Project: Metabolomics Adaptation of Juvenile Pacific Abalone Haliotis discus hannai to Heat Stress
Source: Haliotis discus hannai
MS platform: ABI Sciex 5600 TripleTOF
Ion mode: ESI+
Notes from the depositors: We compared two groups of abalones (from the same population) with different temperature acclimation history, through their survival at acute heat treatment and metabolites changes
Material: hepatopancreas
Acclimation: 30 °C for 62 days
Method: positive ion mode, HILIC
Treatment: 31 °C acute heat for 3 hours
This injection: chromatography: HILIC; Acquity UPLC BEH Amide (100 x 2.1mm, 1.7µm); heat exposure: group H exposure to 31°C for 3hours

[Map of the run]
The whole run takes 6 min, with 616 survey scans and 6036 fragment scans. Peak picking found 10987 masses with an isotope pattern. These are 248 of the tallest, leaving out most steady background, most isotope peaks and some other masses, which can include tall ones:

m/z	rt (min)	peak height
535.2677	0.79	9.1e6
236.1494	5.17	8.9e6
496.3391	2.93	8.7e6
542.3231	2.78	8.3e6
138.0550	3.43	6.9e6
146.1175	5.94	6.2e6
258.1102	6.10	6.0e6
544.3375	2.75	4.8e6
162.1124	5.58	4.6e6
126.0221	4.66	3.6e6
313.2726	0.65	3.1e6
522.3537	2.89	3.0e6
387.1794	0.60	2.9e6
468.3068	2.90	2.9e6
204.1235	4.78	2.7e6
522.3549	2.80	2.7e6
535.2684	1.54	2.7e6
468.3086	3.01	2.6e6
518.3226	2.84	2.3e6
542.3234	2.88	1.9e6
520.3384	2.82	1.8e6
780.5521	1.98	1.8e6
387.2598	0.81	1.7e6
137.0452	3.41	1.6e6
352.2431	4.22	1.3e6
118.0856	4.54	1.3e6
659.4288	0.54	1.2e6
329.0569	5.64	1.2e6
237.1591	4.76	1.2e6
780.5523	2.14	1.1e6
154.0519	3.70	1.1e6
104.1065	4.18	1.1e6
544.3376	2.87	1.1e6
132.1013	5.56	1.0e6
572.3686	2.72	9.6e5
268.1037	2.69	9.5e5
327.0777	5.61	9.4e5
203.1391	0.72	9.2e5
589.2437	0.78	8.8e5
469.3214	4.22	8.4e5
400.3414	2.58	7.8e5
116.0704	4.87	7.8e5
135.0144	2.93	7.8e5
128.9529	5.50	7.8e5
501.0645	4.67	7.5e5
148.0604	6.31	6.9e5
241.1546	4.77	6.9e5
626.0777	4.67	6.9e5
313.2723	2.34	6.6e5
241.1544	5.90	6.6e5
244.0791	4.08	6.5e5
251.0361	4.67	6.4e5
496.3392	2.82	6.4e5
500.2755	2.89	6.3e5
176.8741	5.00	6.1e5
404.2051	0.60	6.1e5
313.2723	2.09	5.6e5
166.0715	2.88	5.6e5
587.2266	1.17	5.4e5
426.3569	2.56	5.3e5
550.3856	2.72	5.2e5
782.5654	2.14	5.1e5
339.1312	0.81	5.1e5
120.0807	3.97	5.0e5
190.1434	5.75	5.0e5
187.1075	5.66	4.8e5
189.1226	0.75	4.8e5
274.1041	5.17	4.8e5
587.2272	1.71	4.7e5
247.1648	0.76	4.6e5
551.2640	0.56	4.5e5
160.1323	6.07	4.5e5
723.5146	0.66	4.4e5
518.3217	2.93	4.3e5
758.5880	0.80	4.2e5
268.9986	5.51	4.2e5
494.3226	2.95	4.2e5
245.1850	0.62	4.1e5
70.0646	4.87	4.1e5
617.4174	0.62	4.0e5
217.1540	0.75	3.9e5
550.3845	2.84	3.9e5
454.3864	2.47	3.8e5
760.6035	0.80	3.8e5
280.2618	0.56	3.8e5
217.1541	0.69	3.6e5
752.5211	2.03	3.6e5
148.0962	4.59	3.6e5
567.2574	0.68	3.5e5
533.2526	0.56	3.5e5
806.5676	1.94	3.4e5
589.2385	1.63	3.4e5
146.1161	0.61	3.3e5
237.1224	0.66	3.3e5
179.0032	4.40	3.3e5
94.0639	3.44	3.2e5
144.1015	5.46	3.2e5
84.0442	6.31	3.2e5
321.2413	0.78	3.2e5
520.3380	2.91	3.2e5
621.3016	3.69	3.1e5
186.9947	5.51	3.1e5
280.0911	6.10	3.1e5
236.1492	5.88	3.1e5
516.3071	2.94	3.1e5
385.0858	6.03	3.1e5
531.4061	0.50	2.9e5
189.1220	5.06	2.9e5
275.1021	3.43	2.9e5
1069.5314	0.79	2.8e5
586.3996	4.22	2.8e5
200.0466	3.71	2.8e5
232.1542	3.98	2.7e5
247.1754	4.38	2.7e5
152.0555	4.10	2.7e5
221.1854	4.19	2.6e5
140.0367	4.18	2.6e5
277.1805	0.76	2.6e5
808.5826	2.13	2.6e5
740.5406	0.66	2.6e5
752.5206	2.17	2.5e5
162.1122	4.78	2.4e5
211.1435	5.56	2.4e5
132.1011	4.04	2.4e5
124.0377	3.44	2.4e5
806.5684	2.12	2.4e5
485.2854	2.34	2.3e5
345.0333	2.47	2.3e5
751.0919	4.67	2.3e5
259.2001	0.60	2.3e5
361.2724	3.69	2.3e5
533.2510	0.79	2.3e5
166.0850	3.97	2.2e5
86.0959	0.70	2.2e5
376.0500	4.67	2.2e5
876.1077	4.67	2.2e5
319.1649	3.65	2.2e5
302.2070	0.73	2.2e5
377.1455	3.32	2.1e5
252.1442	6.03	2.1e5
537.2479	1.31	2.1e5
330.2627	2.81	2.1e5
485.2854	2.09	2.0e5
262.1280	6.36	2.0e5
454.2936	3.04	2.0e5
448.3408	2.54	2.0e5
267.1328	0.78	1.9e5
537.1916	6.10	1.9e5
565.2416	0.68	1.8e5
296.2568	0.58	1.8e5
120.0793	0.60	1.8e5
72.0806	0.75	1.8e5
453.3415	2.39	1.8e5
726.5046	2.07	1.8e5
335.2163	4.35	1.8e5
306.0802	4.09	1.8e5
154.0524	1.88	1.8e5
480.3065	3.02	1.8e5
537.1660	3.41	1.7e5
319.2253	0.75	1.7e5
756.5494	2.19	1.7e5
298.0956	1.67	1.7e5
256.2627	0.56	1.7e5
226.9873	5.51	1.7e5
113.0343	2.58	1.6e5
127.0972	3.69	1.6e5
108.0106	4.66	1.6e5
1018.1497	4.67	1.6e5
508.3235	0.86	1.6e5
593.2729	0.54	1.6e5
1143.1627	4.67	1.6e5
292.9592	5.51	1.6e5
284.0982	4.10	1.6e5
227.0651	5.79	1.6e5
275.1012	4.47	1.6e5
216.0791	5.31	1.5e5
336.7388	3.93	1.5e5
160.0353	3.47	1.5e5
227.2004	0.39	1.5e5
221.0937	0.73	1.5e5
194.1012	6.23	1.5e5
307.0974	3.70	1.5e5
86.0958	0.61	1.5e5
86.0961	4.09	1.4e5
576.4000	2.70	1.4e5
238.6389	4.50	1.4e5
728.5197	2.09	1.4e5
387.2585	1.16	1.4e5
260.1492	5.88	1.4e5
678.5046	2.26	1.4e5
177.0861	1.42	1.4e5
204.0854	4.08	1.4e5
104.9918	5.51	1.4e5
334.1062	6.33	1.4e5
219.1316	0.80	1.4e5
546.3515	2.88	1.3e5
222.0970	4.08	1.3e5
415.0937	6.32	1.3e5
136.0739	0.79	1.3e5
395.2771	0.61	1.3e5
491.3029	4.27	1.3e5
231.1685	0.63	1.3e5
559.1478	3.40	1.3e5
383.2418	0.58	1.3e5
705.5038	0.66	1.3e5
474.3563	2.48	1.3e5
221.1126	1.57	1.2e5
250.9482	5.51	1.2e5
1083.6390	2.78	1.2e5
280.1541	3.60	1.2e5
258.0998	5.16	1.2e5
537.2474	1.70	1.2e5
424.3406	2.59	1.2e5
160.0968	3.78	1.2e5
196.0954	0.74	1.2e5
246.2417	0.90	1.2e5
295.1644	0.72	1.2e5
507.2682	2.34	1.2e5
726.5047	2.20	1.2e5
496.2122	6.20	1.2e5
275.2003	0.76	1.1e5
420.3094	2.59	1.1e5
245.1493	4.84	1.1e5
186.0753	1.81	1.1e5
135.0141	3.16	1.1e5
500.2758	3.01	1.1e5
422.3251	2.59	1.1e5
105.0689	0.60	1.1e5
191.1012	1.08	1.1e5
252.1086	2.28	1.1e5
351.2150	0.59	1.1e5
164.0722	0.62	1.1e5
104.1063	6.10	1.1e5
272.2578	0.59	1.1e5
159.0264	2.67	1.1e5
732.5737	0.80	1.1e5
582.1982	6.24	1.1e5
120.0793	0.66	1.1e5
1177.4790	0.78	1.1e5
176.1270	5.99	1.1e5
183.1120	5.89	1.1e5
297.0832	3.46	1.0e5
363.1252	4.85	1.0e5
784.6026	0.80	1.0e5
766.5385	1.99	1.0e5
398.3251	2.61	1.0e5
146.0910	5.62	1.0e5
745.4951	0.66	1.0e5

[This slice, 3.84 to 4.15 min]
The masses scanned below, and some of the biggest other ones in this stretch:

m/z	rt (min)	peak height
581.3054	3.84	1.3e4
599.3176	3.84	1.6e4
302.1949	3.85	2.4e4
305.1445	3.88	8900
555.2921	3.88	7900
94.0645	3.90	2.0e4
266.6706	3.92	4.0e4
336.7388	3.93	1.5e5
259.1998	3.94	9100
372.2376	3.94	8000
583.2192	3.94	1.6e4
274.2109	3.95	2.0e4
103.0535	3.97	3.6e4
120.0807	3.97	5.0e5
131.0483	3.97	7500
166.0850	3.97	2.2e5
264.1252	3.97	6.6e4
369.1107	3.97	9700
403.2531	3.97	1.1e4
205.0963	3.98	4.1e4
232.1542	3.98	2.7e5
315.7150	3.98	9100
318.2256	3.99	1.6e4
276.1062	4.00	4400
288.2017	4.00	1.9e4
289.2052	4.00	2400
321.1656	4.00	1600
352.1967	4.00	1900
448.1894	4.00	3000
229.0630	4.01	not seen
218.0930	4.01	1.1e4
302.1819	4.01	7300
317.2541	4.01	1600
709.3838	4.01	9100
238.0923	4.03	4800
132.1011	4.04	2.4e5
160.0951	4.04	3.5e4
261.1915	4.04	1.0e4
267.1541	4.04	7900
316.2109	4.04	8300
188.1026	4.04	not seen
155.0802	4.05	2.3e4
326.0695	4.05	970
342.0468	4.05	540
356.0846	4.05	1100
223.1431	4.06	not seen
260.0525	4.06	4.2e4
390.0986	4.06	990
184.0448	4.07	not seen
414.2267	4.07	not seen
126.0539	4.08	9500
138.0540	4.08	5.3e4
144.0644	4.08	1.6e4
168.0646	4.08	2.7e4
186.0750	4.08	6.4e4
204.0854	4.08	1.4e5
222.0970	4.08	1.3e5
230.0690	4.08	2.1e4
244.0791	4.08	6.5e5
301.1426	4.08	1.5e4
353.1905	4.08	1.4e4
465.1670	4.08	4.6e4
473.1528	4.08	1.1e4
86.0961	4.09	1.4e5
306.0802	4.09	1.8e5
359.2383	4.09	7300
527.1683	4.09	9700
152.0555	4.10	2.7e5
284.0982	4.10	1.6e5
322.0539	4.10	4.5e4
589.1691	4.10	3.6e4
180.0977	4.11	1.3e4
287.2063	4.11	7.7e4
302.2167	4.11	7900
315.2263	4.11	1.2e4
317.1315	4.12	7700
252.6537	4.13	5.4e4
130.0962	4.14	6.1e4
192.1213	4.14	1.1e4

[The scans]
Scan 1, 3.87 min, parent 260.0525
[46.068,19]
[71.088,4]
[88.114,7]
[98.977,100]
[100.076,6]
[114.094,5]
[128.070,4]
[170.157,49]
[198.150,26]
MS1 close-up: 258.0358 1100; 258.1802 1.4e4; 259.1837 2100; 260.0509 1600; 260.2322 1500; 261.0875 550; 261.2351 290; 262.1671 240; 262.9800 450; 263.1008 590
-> Ion formula C8H15KNO6+; adduct and structure open. This ion alone may not settle the call. Much of the strong signal is not assigned to this ion.

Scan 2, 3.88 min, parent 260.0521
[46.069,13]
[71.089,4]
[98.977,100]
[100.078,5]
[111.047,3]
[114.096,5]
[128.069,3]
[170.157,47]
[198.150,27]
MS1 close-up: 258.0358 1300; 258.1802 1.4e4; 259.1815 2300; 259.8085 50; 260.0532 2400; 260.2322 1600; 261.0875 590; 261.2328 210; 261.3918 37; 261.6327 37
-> Ion formula C8H15KNO6+; adduct and structure open. This ion alone may not settle the call. Much of the strong signal is not assigned to this ion.

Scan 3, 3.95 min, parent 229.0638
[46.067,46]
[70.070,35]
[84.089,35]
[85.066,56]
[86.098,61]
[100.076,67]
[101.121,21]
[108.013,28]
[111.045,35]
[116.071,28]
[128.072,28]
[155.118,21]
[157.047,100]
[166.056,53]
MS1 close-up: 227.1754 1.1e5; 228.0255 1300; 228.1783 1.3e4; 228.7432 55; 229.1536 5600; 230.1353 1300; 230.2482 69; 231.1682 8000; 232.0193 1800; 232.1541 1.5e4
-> Low-mass fragments fit 116.071 C5H10NO2+. No confident formula. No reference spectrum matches.

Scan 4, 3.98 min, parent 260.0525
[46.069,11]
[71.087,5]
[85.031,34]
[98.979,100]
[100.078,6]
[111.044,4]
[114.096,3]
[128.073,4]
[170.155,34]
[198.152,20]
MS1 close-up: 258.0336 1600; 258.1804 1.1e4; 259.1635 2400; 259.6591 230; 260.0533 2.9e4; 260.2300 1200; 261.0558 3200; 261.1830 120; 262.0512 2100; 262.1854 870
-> Ion formula C8H15KNO6+; adduct and structure open. This ion alone may not settle the call. Much of the strong signal is not assigned to this ion.

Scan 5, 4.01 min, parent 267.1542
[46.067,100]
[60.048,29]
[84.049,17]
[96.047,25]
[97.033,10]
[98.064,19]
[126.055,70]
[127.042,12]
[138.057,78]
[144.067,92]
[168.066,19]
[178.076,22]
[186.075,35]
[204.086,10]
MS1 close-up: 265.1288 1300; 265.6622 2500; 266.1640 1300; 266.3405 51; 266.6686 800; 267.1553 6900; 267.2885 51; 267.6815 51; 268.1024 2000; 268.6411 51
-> Low-mass fragments fit 96.047 C5H6NO+. No confident formula. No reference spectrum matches.

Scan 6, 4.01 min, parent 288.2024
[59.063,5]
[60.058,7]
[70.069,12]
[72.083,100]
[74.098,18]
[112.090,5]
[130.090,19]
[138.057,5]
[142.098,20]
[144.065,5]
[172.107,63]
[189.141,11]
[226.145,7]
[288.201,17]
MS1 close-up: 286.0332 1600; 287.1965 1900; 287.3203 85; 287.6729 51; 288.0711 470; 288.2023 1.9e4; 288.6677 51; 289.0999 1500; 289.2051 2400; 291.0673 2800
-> Low-mass fragments fit 74.098 C4H12N+, 72.083 C4H10N+. No confident formula. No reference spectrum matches.

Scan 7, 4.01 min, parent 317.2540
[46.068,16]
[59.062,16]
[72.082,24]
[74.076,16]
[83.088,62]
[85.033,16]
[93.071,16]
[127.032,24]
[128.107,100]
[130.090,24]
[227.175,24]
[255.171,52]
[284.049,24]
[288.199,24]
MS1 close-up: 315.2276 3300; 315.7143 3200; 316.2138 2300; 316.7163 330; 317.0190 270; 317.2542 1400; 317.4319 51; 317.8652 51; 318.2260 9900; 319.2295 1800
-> Low-mass fragments fit 72.082 C4H10N+, 59.062 C2H7N2+. No confident formula. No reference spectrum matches.

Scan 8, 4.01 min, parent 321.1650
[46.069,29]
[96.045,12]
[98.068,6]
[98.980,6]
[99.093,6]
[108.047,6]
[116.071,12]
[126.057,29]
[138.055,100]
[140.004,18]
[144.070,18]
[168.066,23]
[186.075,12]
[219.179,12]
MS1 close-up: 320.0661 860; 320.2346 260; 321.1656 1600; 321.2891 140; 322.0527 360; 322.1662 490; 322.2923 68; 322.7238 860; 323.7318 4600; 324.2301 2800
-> Ion formula C16H26NaO5+; adduct and structure open. This ion alone may not settle the call. Much of the strong signal is not assigned to this ion.

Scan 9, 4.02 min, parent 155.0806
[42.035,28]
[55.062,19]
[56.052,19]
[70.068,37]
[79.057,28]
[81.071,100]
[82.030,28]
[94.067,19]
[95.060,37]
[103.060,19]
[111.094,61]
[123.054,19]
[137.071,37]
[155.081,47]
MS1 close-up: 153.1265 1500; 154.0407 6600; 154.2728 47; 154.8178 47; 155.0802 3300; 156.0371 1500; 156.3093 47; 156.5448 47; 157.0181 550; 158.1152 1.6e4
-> Ion formula probably C7H11N2O2+. Estimated probability 0.83.
Peak formulas, by exact mass:
  42.035: C2H4N+
  81.071: C6H9+ (CH2N2O2 lost)
  82.030: C4H4NO+ (C3H7NO lost)
  94.067: C6H8N+ (CH3NO2 lost)
  95.060: C5H7N2+ (C2H4O2 lost)
  137.071: C7H9N2O+ (H2O lost)
  155.081: C7H11N2O2+ (precursor)

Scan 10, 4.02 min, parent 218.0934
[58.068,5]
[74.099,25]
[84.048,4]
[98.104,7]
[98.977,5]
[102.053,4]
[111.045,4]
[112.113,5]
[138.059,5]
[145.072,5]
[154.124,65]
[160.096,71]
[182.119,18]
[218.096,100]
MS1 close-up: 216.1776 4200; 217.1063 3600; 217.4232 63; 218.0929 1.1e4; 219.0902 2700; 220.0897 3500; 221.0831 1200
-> Losses from the precursor: HCl to 182.119. Low-mass fragments fit 112.113 C7H14N+. No confident formula. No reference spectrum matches.

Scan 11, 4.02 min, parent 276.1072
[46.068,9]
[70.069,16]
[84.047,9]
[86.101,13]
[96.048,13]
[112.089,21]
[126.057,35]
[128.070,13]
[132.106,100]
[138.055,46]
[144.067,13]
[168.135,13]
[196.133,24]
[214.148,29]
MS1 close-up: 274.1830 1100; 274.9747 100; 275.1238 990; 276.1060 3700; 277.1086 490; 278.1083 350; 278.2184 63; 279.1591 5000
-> Ion formula probably C11H18NO7+. Much of the strong signal is not assigned to this ion.

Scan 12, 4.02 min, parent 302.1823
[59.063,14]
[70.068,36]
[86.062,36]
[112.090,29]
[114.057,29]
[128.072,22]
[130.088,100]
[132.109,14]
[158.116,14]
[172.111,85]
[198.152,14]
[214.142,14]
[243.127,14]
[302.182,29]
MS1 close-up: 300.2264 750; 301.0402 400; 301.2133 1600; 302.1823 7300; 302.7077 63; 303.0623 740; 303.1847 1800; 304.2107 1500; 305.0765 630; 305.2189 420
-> Low-mass fragments fit 114.057 C5H8NO2+, 86.062 C4H8NO+. No confident formula. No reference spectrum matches.

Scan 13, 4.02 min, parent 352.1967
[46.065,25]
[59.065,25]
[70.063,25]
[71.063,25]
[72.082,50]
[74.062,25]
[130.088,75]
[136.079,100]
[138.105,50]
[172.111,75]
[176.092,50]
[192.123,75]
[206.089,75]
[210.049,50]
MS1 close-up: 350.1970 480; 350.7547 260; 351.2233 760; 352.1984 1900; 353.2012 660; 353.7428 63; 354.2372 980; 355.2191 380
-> Low-mass fragments fit 72.082 C4H10N+, 46.065 C2H8N+. No confident formula. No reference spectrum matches.

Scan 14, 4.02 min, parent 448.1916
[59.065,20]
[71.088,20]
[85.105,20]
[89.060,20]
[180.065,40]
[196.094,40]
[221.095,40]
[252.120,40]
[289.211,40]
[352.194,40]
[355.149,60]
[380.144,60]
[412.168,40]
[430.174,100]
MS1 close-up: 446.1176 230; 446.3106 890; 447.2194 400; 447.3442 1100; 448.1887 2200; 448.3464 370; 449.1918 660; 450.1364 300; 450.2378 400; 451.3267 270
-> Low-mass fragments fit 89.060 C4H9O2+, 71.088 C5H11+. Commonly read as 89.060 (polyethylene glycol unit), though other structures fit. No confident formula. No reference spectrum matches.

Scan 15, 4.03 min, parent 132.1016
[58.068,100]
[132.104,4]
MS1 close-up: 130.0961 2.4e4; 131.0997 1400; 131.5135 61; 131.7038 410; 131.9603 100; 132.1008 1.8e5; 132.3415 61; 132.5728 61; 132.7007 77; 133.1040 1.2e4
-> Ion formula C6H14NO2+; adduct and structure open. Much of the strong signal is not assigned to this ion.

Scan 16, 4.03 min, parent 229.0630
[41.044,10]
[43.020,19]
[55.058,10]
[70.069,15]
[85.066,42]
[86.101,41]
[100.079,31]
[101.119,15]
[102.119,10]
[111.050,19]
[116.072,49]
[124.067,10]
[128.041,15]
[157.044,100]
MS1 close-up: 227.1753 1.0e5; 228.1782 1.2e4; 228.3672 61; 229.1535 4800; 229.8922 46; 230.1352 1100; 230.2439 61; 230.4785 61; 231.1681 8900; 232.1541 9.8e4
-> Low-mass fragments fit 43.020 C2H3O+. Tentative formulas, best first: C9H13N2O3S+, score 0.15. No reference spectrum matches.

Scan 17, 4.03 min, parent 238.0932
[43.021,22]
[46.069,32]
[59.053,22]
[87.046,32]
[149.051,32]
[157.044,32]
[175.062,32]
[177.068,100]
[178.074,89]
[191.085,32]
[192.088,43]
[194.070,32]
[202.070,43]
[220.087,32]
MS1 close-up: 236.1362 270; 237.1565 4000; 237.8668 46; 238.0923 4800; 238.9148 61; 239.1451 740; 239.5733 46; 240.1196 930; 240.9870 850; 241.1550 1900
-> Ion formula C9H12N5O3+; adduct and structure open. Much of the strong signal is not assigned to this ion.

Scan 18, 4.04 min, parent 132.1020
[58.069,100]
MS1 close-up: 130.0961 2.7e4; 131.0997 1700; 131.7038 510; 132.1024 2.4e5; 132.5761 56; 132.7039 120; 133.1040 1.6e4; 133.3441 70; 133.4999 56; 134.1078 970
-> Ion formula C6H14NO2+; adduct and structure open. Much of the strong signal is not assigned to this ion.

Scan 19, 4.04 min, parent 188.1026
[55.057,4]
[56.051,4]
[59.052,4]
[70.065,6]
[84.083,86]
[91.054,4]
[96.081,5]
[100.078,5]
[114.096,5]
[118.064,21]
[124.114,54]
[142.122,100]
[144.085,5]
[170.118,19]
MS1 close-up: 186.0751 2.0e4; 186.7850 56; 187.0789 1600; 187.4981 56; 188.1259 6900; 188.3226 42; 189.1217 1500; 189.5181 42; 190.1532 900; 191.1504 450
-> Ion formula probably C7H14N3O3+. This spectrum alone may not be enough to confirm it. Much of the strong signal is not assigned to this ion.

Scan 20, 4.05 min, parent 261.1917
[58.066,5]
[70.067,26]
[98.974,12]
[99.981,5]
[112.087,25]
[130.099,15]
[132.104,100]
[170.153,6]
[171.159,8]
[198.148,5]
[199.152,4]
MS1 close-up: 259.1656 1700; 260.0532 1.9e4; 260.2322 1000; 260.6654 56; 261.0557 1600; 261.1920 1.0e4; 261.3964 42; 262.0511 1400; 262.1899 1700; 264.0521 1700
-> Low-mass fragments fit 70.067 C4H8N+, 58.066 C3H8N+. Commonly read as 70.067 (proline immonium), though other structures fit. Tentative formulas, best first: C11H25N4O3+, score 0.15. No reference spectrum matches.

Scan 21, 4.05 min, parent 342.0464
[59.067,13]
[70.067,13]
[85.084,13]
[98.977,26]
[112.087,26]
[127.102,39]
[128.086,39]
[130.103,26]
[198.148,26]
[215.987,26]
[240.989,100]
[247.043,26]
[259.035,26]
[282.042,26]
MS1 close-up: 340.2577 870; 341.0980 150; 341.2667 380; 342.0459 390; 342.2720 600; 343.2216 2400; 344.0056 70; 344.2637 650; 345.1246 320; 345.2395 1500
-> Low-mass fragments fit 70.067 C4H8N+. No confident formula. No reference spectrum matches. The spectrum may be mixed.

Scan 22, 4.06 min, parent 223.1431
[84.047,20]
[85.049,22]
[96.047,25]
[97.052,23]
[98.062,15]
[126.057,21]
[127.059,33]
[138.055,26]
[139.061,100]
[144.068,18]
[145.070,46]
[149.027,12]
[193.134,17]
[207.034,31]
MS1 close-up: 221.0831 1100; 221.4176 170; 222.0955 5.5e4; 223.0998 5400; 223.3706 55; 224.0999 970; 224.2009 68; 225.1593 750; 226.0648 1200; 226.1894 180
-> Ion formula probably C12H19N2O2+. Much of the strong signal is not assigned to this ion.

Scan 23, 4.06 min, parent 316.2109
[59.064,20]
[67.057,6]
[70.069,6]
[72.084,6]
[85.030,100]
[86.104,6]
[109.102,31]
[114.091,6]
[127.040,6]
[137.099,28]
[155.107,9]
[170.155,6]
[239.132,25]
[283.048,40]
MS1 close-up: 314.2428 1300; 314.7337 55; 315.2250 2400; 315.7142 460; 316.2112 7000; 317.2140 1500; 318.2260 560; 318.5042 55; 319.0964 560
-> Ion formula C16H30NO5+; adduct and structure open. Estimated probability 0.97. Class: Fatty Acyls.
Peak formulas, by exact mass:
  85.030: C4H5O2+
  109.102: C8H13+
  114.091: C6H12NO+
  127.040: C6H7O3+
  155.107: C9H15O2+
  170.155: C10H20NO+
  239.132: C13H19O4+

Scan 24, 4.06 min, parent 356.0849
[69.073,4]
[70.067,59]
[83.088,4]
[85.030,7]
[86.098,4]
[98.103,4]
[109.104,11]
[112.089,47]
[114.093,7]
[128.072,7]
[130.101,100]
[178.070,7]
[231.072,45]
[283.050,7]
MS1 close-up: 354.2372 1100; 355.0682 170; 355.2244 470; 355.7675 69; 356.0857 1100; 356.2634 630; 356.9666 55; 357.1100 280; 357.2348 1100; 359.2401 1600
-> Low-mass fragments fit 85.030 C4H5O2+, 70.067 C4H8N+. Commonly read as 70.067 (proline immonium), though other structures fit. No confident formula. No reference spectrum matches.

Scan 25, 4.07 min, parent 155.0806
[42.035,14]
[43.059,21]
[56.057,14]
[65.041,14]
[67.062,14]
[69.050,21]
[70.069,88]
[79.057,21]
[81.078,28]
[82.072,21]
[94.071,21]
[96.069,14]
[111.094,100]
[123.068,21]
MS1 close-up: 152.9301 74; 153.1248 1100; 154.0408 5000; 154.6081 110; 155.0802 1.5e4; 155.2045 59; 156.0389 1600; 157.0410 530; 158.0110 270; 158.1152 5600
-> Low-mass fragments fit 42.035 C2H4N+. No confident formula. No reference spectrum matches.

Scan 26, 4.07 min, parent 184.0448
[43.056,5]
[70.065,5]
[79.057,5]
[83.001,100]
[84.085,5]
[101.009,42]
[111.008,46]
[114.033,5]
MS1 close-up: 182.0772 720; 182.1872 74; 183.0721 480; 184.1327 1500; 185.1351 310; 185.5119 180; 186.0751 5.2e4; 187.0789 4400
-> Low-mass fragments fit 70.065 C4H8N+, 43.056 C3H7+. No confident formula. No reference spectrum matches.

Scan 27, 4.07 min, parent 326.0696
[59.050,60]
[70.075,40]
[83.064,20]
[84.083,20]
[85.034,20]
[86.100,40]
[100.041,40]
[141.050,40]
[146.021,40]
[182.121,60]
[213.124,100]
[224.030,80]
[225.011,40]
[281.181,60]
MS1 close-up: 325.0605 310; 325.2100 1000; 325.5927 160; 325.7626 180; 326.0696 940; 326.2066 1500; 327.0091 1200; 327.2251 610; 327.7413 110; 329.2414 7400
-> Low-mass fragments fit 100.041 C4H6NO2+, 84.083 C5H10N+, 59.050 C3H7O+. Commonly read as 84.083 (lysine or pipecolate immonium), though other structures fit. No confident formula. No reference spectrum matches. The spectrum may be mixed.

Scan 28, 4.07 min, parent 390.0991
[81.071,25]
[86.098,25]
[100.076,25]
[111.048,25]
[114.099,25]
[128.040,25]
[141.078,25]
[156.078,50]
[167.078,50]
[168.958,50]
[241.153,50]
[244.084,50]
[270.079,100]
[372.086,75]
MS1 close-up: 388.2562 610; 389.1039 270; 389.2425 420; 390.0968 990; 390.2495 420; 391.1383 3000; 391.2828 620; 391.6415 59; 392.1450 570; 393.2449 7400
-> Low-mass fragments fit 86.098 C5H12N+, 81.071 C6H9+. Commonly read as 86.098 (leucine or isoleucine immonium), though other structures fit. No confident formula. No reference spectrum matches.

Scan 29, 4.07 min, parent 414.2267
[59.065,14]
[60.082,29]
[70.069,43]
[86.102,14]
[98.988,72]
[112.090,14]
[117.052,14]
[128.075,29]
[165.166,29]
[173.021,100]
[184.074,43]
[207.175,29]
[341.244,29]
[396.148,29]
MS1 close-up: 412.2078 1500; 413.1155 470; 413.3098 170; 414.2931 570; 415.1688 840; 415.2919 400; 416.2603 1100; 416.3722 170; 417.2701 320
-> Low-mass fragments fit 165.166 C12H21+, 60.082 C3H10N+. No confident formula. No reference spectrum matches.

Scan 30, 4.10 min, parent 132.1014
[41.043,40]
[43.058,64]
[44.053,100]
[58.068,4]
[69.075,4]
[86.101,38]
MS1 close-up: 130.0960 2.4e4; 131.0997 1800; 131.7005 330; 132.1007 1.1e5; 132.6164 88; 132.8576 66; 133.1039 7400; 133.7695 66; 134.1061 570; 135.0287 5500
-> Ion formula C6H14NO2+; adduct and structure open. This scan alone may not settle the call. Much of the strong signal is not assigned to this ion.

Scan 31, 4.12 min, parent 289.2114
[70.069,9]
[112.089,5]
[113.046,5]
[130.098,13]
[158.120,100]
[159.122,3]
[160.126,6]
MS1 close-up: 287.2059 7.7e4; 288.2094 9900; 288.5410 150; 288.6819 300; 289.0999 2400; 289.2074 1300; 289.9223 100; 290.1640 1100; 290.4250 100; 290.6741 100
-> Tentative formulas, best first: C14H29N2O4+, score 0.26. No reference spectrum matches.

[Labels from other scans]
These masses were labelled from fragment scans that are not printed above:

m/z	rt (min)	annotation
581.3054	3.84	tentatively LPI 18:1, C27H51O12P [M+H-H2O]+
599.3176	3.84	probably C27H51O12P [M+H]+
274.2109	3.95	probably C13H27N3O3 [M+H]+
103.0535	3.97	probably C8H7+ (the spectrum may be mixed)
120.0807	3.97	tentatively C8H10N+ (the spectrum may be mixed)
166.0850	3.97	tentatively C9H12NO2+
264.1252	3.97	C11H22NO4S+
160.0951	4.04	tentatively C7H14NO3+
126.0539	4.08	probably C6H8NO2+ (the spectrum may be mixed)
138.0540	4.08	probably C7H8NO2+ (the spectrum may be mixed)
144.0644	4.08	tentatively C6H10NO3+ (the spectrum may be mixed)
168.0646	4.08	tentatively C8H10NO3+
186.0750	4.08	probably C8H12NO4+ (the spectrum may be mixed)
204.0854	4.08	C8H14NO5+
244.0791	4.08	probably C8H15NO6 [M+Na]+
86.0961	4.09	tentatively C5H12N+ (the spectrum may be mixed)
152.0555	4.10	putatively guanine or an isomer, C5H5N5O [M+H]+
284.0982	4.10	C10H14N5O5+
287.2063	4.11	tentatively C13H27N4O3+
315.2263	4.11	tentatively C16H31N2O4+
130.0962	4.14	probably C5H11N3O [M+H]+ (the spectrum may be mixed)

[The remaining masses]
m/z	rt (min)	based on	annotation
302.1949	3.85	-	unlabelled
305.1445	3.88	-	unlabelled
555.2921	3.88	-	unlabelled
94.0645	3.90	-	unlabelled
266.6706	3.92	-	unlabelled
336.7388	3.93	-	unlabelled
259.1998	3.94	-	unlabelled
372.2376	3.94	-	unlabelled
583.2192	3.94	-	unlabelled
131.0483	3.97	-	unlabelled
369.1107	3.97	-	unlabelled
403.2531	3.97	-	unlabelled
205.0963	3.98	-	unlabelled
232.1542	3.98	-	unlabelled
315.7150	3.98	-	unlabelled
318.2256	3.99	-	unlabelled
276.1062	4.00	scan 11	tentatively C11H18NO7+ (the spectrum may be mixed)
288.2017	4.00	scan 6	unlabelled
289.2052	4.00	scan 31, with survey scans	probably an isotope peak of 288.2017
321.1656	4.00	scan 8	probably C16H26NaO5+ (the spectrum may be mixed)
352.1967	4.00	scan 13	unlabelled
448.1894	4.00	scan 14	unlabelled
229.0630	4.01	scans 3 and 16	unlabelled
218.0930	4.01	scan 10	unlabelled
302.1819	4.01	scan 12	unlabelled
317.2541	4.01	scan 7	unlabelled
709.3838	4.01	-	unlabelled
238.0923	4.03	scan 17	probably C9H12N5O3+ (the spectrum may be mixed)
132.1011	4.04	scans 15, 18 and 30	probably C6H14NO2+ (the spectrum may be mixed)
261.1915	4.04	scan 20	unlabelled
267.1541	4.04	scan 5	unlabelled
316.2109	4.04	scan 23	C16H30NO5+
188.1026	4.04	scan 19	tentatively C7H14N3O3+ (the spectrum may be mixed) (not in the survey scan, so doubtful)
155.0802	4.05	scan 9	tentatively C7H11N2O2+
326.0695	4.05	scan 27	unlabelled
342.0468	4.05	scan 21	unlabelled
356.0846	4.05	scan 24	unlabelled
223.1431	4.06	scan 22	tentatively C12H19N2O2+ (the spectrum may be mixed) (not in the survey scan, so doubtful)
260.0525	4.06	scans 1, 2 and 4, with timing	probably [M+K]+ of the molecule that gives 244.0791 (C8H15NO6)
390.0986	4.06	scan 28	unlabelled
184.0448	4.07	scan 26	unlabelled
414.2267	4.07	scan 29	unlabelled
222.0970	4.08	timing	probably [M+H]+ of the molecule that gives 244.0791 (C8H15NO6)
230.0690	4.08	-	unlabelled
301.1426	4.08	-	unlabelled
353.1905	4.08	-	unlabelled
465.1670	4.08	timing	probably [2M+Na]+ of the molecule that gives 244.0791 (C8H15NO6)
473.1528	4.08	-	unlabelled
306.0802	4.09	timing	probably [M+Na]+ of the molecule that gives 284.0982 (C10H13N5O5)
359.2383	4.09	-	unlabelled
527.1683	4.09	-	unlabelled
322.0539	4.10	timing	probably [M+K]+ of the molecule that gives 284.0982 (C10H13N5O5)
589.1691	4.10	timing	probably [2M+Na]+ of the molecule that gives 284.0982 (C10H13N5O5)
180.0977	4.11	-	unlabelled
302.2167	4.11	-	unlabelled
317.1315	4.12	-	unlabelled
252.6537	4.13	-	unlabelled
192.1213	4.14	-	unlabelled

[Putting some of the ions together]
- At 4.08 min, 4 masses probably come from one molecule, C8H15NO6: 244.0791 [M+Na]+, 222.0970 [M+H]+, 260.0525 [M+K]+ and 465.1670 [2M+Na]+.
- At 4.10 min, 4 masses probably come from one molecule, C10H13N5O5: 284.0982 [M+H]+, 306.0802 [M+Na]+, 322.0539 [M+K]+ and 589.1691 [2M+Na]+.